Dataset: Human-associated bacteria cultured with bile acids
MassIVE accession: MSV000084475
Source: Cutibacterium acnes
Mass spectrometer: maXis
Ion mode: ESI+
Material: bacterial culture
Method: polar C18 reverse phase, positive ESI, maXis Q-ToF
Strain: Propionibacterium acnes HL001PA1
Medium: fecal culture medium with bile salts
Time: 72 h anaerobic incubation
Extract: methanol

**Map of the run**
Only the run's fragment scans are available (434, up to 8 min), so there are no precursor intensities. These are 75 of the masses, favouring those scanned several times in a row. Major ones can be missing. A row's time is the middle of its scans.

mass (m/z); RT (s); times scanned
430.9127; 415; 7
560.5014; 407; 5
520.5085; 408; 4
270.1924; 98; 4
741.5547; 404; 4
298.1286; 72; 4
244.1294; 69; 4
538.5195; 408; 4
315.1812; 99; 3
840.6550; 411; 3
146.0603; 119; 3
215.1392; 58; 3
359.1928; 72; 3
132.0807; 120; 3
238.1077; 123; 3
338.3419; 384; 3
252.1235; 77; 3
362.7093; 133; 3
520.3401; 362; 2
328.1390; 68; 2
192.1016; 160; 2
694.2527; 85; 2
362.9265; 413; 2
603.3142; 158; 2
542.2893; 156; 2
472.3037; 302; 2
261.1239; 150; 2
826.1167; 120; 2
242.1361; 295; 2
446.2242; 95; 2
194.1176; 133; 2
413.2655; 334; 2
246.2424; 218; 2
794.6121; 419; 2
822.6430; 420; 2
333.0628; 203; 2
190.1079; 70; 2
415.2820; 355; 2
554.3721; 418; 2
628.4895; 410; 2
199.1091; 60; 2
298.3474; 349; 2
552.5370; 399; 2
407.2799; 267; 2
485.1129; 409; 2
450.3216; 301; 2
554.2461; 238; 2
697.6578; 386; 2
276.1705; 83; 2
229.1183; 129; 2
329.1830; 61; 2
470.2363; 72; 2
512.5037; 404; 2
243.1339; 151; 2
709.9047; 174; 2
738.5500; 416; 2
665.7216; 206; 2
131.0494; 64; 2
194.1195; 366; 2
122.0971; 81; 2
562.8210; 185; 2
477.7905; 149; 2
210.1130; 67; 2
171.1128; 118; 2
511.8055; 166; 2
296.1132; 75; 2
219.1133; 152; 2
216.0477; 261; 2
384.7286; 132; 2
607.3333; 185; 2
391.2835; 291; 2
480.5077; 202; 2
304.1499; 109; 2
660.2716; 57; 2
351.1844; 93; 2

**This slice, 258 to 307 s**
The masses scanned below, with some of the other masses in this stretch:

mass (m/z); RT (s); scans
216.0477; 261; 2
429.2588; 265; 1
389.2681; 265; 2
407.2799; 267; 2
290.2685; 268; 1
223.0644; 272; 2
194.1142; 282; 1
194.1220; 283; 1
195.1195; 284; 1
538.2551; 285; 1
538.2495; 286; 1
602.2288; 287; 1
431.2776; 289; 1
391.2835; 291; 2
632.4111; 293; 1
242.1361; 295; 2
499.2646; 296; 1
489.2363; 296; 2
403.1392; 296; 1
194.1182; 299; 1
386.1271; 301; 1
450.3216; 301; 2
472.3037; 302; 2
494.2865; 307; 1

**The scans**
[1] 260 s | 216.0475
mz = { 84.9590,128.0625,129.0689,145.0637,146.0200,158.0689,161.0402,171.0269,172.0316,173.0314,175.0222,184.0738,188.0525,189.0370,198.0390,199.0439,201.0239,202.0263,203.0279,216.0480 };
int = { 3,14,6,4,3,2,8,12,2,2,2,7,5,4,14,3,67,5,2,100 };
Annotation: Ion C12H10NOS+, likely [M+H]+ of C12H9NOS; structure open. A better scan would help confirm this. Confidence 0.75.
Annotated peaks:
216.0480 C12H10NOS+ (precursor)
201.0239 C11H7NOS+•
189.0370 C11H9OS+
188.0525 C11H10NS+
171.0269 C11H7S+
128.0625 C10H8+•

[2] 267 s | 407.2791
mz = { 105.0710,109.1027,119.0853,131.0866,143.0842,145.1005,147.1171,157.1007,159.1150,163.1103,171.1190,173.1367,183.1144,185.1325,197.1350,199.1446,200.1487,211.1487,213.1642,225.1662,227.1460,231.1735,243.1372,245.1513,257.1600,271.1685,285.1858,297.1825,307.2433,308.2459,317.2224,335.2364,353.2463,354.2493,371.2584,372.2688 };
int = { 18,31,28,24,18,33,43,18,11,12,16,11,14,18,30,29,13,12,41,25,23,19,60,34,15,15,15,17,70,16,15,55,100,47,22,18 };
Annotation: Likely 3-alpha-7-beta-12-keto, CC(CCC(=O)O)C1CCC2C3C(O)CC4CC(O)CCC4(C)C3CC(=O)C12C (C24H38O5, [M+H]+).

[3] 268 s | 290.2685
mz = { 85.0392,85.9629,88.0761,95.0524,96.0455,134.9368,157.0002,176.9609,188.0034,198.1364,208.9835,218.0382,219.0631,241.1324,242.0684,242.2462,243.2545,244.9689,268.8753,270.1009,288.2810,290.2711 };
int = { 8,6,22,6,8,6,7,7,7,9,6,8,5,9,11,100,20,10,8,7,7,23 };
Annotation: Ion formula C16H36NO3+; adduct and structure open. A better scan would help confirm this.

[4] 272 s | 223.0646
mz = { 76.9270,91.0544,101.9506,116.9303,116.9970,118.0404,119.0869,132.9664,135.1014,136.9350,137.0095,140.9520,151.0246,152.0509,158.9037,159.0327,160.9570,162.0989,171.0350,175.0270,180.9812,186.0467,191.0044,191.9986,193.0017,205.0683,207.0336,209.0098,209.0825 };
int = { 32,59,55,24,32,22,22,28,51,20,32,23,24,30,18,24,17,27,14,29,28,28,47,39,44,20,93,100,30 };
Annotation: Ion formula probably C9H19S3+. A better scan would help confirm this. Some main peaks are unassigned, so the spectrum may be mixed.

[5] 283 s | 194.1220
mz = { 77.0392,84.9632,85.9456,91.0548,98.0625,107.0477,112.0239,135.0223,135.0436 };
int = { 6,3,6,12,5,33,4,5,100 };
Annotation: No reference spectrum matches. No formula scored well.

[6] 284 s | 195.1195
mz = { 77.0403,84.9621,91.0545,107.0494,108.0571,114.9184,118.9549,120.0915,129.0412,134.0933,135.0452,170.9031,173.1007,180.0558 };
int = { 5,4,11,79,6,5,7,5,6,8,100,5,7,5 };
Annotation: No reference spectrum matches. No formula scored well. Fragments with one fitting formula: 91.0545 C7H7+.

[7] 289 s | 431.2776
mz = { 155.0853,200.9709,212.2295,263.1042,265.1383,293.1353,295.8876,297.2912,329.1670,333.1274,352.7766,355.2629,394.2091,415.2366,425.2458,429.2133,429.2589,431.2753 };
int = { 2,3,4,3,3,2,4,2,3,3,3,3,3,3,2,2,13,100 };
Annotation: Ion formula C24H40NaO5+; adduct and structure open. A better scan would help confirm this.

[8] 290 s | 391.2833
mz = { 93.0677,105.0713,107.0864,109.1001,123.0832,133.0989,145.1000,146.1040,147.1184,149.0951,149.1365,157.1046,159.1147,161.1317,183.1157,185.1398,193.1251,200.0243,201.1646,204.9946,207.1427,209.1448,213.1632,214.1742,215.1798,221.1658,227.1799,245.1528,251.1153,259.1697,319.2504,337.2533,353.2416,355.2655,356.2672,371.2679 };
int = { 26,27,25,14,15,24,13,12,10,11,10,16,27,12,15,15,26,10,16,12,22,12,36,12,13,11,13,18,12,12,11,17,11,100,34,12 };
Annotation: Ion formula probably C24H39O4+.

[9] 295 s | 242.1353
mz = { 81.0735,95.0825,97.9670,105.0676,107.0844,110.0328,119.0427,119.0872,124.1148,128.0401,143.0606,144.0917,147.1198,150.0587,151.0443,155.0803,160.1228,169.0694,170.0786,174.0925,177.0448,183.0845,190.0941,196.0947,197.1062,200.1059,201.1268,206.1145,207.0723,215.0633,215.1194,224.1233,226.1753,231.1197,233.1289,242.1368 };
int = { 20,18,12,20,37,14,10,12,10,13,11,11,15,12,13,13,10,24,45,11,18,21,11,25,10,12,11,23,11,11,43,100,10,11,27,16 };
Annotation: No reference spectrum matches. No formula scored well. Neutral losses: 2 H2O to 206.1145, C2H6O to 196.0947.

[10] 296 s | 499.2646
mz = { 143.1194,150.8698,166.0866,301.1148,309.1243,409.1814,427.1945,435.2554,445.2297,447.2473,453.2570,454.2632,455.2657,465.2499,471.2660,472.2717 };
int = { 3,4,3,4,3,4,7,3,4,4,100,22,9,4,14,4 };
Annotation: Ion formula probably C27H40NaO7+. A better scan would help confirm this.

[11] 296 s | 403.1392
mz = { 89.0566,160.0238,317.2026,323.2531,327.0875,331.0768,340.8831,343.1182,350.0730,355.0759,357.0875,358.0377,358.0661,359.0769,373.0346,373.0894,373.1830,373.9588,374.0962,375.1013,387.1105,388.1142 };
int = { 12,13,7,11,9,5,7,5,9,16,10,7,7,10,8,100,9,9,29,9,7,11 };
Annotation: Ion C21H23O8+, likely [M+H]+ of C21H22O8; structure open.

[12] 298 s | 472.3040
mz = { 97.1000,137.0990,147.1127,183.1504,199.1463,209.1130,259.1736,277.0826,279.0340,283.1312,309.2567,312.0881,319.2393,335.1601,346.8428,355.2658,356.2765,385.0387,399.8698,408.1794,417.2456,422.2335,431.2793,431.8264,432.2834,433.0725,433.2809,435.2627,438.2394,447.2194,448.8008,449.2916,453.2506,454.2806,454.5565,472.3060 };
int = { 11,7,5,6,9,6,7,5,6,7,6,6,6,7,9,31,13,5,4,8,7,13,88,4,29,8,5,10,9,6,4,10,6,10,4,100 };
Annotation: Tentatively glycodeoxycholic acid, CC(CCC(=O)NCC(=O)O)C1CCC2C3CCC4CC(O)CCC4(C)C3CC(O)C12C or a related isomer (C26H43NO5, [M+Na]+). A better scan would help confirm this. Confidence 0.53.
Annotated peaks:
472.3060 C26H43NNaO5+ (precursor)
431.2793 C26H39O5+
356.2765 C18H39NNaO4+
283.1312 C16H20NaO3+
Chance of each structure for C26H43NO5 [M+Na]+:
glycodeoxycholic acid, CC(CCC(=O)NCC(=O)O)C1CCC2C3CCC4CC(O)CCC4(C)C3CC(O)C12C: 0.23
CC(CCC(=O)O)C1CCC2C3CCC4CC(OC(=O)CN)CCC4(C)C3CC(O)C12C: 0.05
not listed: 0.72

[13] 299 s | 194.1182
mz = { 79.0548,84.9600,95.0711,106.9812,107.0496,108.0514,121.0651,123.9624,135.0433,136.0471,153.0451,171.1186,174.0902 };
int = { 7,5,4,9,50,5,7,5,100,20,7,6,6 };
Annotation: Ion formula C11H16NO2+; adduct and structure open. A better scan would help confirm this. Confidence 0.96.
Annotated peaks:
135.0433 C8H7O2+
121.0651 C8H9O+
107.0496 C7H7O+
79.0548 C6H7+

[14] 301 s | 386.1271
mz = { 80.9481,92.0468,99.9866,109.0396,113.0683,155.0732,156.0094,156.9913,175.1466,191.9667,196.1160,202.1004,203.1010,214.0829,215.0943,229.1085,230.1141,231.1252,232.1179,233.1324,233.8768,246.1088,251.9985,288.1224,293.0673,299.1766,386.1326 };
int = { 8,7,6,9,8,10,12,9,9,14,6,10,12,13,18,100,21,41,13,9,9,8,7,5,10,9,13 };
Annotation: Ion formula probably C18H20N5O3S+. Confidence 0.55.
Annotated peaks:
386.1326 C18H20N5O3S+ (precursor)
293.0673 C15H9N4O3+
231.1252 C14H17NO2+•
229.1085 C12H13N4O+
215.0943 C13H13NO2+•
156.0094 C4H4N4OS+•
155.0732 C11H9N+•
109.0396 C5H5N2O+

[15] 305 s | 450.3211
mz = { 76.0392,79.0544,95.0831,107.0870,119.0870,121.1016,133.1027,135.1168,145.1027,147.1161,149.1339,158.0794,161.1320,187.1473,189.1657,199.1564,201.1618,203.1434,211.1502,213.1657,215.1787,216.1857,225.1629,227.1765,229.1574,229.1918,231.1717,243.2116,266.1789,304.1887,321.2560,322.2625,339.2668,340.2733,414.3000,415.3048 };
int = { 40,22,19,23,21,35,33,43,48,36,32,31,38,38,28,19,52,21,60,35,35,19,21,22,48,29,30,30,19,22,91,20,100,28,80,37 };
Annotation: Comes out with scan 12, and the two masses fit one molecule, C26H43NO5, as [M+Na]+ there and [M+H]+ here. So this ion is probably C26H44NO5+.

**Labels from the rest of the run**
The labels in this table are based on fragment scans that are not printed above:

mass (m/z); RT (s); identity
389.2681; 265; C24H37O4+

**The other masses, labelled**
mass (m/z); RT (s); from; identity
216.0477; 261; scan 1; probably C12H9NOS [M+H]+
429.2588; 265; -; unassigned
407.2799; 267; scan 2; likely 3-alpha-7-beta-12-keto, C24H38O5 [M+H]+
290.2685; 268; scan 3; probably C16H36NO3+
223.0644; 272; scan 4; tentatively C9H19S3+ (the spectrum may be mixed)
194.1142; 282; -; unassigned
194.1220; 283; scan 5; unassigned
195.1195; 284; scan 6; unassigned
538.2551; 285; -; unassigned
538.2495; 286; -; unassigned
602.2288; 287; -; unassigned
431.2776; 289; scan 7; probably C24H40NaO5+
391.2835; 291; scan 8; tentatively C24H39O4+
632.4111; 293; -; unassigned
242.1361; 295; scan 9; unassigned
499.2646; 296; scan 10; tentatively C27H40NaO7+
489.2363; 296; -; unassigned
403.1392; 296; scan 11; probably C21H22O8 [M+H]+
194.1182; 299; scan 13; probably C11H16NO2+
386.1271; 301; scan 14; tentatively C18H20N5O3S+
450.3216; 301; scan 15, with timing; probably [M+H]+ of the molecule that gives 472.3037 (tentatively glycodeoxycholic acid or an isomer)
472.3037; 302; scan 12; tentatively glycodeoxycholic acid or an isomer, C26H43NO5 [M+Na]+
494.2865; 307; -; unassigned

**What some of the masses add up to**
- At 302 s, 2 masses probably come from one molecule, tentatively glycodeoxycholic acid or an isomer (C26H43NO5): 472.3037 [M+Na]+ and 450.3216 [M+H]+.